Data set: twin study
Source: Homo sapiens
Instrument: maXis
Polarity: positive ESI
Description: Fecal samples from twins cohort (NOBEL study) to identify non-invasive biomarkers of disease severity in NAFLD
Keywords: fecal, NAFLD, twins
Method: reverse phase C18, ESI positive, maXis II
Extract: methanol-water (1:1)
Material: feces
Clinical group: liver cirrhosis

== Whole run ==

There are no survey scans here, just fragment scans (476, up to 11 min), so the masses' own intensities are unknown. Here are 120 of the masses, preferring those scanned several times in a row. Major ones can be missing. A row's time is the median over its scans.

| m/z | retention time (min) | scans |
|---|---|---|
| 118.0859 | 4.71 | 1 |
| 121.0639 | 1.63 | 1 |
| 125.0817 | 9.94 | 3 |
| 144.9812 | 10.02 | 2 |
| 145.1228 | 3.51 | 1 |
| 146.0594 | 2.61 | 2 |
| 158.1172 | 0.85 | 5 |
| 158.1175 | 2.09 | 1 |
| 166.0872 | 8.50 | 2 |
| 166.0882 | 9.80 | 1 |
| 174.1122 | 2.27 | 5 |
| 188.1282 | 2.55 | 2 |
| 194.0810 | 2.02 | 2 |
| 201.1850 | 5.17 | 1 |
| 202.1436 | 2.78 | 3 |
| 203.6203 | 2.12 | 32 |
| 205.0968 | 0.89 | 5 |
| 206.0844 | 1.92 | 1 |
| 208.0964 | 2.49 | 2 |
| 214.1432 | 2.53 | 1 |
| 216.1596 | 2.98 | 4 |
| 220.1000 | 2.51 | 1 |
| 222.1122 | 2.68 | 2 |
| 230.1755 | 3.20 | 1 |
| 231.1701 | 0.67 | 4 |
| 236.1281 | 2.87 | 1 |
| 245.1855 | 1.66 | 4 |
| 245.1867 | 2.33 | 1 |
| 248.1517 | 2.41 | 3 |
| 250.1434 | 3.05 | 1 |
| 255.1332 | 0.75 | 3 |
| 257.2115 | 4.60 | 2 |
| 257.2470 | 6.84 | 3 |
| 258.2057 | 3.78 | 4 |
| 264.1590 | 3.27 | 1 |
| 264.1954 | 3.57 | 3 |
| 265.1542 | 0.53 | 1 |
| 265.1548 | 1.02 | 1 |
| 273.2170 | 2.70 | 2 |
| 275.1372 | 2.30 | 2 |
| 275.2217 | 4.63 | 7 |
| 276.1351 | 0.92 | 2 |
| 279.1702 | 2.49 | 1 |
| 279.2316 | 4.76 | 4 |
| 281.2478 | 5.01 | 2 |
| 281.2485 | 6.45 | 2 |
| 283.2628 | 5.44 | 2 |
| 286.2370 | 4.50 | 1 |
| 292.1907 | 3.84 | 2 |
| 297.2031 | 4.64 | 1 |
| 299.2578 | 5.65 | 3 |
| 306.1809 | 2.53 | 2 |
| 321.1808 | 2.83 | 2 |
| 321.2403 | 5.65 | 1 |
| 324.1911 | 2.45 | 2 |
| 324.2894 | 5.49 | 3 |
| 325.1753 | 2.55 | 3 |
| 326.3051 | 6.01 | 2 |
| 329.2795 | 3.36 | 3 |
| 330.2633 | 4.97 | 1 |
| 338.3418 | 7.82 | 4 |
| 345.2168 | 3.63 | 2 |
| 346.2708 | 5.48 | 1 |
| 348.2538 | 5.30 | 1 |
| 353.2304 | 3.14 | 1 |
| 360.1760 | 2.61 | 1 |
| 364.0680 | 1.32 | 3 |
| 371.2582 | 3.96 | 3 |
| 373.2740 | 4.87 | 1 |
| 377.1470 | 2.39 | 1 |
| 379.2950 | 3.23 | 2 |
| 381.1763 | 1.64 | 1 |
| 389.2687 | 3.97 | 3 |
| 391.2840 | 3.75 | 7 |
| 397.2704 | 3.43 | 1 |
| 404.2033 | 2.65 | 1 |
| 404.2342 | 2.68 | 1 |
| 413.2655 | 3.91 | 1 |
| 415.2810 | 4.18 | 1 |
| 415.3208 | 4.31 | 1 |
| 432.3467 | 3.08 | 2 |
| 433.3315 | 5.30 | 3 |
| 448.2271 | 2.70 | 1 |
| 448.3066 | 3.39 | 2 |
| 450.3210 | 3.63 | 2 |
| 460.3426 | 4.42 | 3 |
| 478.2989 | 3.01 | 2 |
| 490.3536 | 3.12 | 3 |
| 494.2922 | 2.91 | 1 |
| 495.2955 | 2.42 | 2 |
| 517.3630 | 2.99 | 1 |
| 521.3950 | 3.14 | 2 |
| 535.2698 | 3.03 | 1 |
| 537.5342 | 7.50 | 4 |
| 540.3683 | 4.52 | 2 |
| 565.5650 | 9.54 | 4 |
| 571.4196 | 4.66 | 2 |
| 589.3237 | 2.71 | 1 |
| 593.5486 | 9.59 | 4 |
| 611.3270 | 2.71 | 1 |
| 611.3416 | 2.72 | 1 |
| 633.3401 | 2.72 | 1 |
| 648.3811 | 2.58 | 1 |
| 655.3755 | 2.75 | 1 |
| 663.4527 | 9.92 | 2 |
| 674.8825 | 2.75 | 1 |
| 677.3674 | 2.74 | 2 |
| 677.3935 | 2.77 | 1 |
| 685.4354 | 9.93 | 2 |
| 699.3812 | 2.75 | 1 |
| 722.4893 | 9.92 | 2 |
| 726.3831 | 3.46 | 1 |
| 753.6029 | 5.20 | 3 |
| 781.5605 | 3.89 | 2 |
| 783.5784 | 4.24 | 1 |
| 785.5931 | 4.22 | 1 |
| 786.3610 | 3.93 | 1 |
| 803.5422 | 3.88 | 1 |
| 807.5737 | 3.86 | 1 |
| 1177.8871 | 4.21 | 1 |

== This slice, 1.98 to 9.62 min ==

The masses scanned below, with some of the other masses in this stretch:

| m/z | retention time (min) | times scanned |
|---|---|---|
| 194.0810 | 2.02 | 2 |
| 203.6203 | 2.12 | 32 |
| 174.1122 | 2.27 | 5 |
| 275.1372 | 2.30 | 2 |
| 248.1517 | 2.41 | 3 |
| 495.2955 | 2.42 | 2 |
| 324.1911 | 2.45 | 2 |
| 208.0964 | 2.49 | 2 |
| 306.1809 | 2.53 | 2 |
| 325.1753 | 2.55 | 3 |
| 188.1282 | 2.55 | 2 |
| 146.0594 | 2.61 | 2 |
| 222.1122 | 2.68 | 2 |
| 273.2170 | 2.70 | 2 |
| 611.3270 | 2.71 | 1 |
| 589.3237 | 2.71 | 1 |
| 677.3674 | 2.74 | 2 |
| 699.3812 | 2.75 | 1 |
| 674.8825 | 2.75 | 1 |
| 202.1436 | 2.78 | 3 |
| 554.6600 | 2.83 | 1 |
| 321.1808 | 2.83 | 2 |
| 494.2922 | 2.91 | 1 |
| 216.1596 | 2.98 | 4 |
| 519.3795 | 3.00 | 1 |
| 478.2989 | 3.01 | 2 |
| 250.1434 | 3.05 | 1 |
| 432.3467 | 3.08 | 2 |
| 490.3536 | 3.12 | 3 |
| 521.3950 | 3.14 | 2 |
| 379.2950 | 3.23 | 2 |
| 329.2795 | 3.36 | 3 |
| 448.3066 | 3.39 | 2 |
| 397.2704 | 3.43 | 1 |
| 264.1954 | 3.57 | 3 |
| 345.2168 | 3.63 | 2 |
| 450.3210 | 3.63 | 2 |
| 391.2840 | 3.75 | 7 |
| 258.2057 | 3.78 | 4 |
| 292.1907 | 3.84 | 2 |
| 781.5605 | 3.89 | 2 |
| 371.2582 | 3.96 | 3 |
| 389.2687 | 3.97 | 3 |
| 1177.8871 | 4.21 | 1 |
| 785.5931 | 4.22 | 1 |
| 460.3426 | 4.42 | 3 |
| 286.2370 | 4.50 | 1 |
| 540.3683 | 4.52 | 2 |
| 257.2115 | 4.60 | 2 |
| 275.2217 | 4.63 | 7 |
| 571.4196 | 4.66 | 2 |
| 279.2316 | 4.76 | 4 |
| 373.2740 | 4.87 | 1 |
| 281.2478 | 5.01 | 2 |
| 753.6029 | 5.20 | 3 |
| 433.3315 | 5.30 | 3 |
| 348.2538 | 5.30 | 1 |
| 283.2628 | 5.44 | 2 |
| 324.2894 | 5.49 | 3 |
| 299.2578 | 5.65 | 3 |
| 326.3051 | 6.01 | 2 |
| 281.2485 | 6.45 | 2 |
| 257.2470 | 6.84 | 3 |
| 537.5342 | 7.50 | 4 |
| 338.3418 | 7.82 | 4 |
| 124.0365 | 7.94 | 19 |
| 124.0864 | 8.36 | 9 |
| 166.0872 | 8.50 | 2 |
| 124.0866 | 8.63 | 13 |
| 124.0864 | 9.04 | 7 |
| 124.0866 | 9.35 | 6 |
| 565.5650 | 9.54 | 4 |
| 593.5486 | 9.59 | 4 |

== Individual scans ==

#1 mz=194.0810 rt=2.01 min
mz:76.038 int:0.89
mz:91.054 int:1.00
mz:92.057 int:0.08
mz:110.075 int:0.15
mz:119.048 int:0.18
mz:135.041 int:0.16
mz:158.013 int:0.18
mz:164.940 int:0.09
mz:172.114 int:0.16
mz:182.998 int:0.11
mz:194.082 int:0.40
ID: Tentatively Phenylacetylglycine, O=C(O)CNC(=O)Cc1ccccc1 (C10H11NO3, [M+H]+). This scan alone may not settle the call. Confidence 0.54.
Candidates for C10H11NO3 [M+H]+, with the chance of each:
  Phenylacetylglycine, O=C(O)CNC(=O)Cc1ccccc1 0.54
  not listed 0.46
Peak formulas, by exact mass:
  m/z 76.038 C2H6NO2+
  m/z 91.054 C7H7+
  m/z 119.048 C8H7O+
  m/z 194.082 precursor

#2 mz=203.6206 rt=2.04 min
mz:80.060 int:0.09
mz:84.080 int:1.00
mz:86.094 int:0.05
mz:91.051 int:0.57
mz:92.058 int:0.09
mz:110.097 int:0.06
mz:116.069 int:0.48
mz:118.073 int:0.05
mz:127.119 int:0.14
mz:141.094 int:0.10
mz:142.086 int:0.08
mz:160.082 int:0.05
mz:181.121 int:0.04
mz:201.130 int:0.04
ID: No confident match or formula.

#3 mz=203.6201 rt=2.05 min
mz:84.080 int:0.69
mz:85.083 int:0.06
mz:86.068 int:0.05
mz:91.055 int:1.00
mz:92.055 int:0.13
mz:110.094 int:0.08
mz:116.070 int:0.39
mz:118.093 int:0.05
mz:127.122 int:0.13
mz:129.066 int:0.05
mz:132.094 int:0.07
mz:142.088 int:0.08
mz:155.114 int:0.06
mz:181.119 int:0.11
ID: No annotation.

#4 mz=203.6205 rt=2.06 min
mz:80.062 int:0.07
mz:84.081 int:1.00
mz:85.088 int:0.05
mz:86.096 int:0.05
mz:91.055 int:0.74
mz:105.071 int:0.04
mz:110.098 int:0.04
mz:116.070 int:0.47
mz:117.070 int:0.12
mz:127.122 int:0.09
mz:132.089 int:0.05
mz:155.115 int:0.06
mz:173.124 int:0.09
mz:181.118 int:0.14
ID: Unknown.

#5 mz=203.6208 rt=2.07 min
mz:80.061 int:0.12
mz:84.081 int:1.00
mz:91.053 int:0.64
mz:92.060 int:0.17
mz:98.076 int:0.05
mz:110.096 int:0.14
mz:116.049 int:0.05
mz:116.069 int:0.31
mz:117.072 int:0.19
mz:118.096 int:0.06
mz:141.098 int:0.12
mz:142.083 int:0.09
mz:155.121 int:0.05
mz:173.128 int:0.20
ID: Unknown.

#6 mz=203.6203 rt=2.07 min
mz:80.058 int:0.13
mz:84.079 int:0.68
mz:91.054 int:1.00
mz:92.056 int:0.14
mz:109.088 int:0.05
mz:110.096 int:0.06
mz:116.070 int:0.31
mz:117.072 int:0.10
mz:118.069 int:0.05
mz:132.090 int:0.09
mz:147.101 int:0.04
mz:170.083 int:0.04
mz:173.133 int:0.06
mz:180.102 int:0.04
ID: Unassigned.

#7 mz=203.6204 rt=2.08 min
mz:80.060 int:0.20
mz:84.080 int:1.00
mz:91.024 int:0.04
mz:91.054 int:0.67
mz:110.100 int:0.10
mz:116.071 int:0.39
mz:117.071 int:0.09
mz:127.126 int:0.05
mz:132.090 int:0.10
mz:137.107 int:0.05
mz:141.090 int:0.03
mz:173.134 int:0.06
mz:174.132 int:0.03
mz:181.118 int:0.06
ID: No annotation.

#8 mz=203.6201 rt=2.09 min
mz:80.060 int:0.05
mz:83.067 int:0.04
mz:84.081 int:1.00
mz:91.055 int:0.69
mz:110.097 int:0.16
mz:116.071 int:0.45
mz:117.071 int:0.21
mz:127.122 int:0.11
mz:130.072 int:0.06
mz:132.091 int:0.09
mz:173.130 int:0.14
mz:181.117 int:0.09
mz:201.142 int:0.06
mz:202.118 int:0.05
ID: Not annotated.

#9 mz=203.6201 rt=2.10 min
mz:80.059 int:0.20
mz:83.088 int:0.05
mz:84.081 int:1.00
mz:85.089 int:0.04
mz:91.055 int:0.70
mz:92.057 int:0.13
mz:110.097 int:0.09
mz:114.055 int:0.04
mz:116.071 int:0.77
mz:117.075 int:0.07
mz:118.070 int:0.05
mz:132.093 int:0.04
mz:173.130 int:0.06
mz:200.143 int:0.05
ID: No confident match or formula.

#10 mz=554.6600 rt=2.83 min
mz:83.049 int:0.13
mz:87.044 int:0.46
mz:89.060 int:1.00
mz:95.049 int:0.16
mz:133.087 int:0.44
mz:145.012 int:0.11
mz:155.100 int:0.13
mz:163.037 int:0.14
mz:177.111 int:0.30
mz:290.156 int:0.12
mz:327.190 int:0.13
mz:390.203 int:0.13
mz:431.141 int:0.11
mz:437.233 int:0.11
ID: Fragments with one fitting formula: 95.049 C6H7O+, 89.060 C4H9O2+, 87.044 C4H7O2+. Often a marker: 89.060 (polyethylene glycol unit); isomers are possible.

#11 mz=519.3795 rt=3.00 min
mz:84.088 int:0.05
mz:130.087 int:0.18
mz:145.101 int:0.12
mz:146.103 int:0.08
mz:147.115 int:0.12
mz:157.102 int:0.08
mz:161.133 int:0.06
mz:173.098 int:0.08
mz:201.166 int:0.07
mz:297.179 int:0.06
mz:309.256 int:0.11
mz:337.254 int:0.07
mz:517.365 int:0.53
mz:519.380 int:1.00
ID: Best ion formula, uncertain: C30H51N2O5+. This scan alone may not settle the call.

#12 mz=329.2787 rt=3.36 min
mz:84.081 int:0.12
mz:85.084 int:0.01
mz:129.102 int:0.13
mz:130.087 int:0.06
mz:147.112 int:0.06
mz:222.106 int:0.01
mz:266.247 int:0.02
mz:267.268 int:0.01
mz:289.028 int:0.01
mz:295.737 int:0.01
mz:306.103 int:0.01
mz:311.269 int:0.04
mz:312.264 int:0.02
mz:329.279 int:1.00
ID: Level 3: C18H36N2O3 | [M+H]+ | Lys-C12:0 or isomer | CCCCCCCCCCCC(=O)NC(CCCCN)C(=O)O Chain, branch and double-bond positions are not determined. (Organic acids and derivatives / Carboxylic acids and derivatives).
Peak formulas, by exact mass:
  m/z 84.081 C5H10N+
  m/z 129.102 C6H13N2O+
  m/z 130.087 C6H12NO2+
  m/z 147.112 C6H15N2O2+
  m/z 266.247 C17H32NO+
  m/z 311.269 C18H35N2O2+
  m/z 329.279 precursor

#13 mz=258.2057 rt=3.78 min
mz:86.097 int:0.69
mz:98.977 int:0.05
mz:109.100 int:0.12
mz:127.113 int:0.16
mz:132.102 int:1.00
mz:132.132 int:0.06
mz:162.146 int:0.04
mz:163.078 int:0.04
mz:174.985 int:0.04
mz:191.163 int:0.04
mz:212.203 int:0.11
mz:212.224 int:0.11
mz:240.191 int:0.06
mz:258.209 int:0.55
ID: Fragments with one fitting formula: 132.102 C6H14NO2+, 109.100 C8H13+.

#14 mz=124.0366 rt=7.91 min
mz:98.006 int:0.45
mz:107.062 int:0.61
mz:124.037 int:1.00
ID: Best ion formula, uncertain: C4H7NNaO2+. This scan alone may not settle the call.

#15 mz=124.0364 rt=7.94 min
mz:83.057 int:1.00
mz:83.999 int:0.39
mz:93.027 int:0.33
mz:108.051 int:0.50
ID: Best ion formula, uncertain: C4H7NNaO2+. This scan alone may not settle the call.

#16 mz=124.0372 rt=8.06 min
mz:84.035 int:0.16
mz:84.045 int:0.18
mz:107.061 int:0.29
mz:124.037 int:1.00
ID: Best ion formula, uncertain: C4H7NNaO2+. This scan alone may not settle the call.

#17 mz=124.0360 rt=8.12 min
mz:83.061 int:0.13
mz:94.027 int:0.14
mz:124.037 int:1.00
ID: Best ion formula, uncertain: C4H7NNaO2+. This scan alone may not settle the call. Confidence 0.68.
Peak formulas, by exact mass:
  m/z 94.027 C3H5NNaO+
  m/z 124.037 precursor

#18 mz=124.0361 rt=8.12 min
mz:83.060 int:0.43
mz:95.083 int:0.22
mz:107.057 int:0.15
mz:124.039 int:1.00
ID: Best ion formula, uncertain: C4H7NNaO2+. This scan alone may not settle the call.

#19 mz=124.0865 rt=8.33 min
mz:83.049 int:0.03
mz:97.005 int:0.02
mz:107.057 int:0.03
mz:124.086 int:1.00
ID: C6H10N3+; most likely C6H9N3 as [M+H]+. No structure assigned.

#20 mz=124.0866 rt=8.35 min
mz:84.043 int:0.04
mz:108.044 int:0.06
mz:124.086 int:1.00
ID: The ion is C6H10N3+. This scan alone may not settle the call.

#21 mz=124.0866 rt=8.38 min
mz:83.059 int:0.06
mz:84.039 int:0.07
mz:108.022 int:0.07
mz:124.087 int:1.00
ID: Best ion formula, uncertain: C6H10N3+.

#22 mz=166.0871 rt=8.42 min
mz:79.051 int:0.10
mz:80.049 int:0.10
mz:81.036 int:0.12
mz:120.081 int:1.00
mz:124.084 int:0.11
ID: Losses from the precursor: CH2O2 to 120.081. Fragments with one fitting formula: 80.049 C5H6N+.

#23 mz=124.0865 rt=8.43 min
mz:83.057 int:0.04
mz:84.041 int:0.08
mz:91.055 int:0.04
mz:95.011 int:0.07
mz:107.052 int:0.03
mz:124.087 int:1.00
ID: The ion is C6H10N3+. This scan alone may not settle the call.

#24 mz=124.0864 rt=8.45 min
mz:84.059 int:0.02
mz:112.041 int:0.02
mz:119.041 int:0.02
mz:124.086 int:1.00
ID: The ion is C6H10N3+. This scan alone may not settle the call.

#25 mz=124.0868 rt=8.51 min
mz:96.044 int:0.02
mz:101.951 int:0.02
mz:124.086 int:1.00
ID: Best ion formula, uncertain: C6H10N3+. This scan alone may not settle the call.

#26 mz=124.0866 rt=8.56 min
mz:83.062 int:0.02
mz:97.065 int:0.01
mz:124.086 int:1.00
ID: The ion is C6H10N3+. This scan alone may not settle the call.

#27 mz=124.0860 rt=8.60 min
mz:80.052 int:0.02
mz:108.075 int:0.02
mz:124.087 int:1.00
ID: The ion is C6H10N3+. This scan alone may not settle the call.

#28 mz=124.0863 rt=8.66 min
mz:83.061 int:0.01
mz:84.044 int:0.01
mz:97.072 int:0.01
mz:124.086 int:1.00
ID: Best ion formula, uncertain: C6H10N3+.

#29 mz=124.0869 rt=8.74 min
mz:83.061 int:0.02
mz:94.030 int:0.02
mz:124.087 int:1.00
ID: Best ion formula, uncertain: C6H10N3+. This scan alone may not settle the call.

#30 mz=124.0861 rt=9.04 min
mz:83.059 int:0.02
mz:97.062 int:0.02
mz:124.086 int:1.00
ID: Best ion formula, uncertain: C6H10N3+. This scan alone may not settle the call.

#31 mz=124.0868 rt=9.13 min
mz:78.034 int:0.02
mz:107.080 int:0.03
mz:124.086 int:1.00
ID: Best ion formula, uncertain: C6H10N3+. This scan alone may not settle the call.

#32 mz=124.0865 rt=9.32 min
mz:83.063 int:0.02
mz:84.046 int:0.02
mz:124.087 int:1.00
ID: The ion is C6H10N3+. This scan alone may not settle the call.

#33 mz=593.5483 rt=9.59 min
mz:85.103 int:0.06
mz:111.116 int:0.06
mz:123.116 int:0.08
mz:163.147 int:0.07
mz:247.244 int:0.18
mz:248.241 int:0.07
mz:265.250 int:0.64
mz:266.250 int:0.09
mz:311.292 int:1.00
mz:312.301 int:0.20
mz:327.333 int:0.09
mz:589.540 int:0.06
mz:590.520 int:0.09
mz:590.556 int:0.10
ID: Best ion formula, uncertain: C38H73O4+. This scan alone may not settle the call. Confidence 0.83.
Peak formulas, by exact mass:
  m/z 111.116 C8H15+
  m/z 123.116 C9H15+
  m/z 163.147 C12H19+
  m/z 311.292 C20H39O2+

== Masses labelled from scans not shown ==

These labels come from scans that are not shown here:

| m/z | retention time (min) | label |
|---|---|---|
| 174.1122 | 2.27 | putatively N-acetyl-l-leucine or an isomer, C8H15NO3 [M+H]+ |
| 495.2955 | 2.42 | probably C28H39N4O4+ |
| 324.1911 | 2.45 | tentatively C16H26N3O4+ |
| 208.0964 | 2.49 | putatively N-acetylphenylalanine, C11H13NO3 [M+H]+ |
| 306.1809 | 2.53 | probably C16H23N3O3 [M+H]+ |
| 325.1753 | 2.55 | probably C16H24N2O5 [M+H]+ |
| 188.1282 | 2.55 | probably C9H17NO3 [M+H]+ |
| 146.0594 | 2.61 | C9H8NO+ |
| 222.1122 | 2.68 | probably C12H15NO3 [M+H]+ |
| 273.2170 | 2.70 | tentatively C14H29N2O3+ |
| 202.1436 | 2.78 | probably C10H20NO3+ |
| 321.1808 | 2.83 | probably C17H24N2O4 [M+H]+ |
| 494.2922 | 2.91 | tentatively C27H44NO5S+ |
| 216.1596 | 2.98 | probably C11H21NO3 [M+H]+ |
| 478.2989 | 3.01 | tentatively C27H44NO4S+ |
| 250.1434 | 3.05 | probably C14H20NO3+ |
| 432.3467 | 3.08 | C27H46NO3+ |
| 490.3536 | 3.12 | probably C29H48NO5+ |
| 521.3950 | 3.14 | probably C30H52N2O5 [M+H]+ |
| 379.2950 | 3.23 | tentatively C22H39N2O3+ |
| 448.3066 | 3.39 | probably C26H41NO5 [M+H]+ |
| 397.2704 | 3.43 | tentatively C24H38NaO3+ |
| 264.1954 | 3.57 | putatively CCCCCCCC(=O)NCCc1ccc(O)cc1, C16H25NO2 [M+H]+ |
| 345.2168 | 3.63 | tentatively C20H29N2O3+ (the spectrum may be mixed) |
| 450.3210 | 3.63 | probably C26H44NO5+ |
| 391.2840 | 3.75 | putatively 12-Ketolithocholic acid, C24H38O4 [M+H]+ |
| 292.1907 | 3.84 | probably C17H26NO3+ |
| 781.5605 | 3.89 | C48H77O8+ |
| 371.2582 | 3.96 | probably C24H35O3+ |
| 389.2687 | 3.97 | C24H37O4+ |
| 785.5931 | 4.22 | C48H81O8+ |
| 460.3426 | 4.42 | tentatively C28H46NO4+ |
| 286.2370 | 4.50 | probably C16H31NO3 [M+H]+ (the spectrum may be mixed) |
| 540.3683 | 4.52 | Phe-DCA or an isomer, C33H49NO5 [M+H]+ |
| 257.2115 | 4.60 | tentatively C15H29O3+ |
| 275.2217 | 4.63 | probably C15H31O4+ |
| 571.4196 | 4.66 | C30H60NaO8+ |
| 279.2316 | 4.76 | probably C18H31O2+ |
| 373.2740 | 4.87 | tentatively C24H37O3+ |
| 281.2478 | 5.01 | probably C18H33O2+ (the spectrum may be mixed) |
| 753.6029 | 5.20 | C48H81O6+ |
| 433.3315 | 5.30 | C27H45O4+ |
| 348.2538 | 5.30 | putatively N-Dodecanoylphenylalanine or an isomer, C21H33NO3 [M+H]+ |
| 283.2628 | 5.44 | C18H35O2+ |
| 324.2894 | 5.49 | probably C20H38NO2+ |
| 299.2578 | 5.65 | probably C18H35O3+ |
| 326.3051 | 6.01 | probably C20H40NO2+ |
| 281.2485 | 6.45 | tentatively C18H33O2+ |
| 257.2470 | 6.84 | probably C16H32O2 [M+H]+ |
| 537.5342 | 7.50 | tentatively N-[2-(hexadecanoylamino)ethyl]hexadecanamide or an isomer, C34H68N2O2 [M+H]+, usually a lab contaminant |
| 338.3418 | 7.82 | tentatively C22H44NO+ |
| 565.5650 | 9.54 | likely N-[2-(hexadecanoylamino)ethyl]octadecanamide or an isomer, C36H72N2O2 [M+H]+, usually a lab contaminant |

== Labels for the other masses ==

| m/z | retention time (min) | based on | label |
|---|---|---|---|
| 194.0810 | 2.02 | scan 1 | tentatively Phenylacetylglycine, C10H11NO3 [M+H]+ |
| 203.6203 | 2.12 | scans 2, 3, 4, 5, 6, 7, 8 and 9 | not assigned |
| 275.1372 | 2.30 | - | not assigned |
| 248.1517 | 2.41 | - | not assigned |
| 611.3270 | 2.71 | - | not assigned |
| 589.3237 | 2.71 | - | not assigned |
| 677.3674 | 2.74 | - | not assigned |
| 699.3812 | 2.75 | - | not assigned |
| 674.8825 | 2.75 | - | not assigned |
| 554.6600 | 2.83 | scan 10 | not assigned |
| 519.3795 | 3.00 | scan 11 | tentatively C30H51N2O5+ |
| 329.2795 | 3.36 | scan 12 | tentatively Lys-C12:0 or an isomer, C18H36N2O3 [M+H]+ |
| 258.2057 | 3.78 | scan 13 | not assigned |
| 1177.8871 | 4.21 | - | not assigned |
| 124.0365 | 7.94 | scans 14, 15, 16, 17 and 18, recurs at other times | tentatively C4H7NNaO2+ (perhaps background, or a peak's tail) |
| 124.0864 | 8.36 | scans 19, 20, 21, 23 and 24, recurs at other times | probably C6H9N3 [M+H]+ (perhaps background, or a peak's tail) |
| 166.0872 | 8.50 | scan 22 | not assigned |
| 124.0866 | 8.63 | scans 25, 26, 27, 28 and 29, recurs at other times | tentatively C6H10N3+ (perhaps background, or a peak's tail) |
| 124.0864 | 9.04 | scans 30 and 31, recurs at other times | tentatively C6H10N3+ (perhaps background, or a peak's tail) |
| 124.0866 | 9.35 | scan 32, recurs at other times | probably C6H10N3+ (perhaps background, or a peak's tail) |
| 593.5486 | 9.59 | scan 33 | tentatively C38H73O4+ |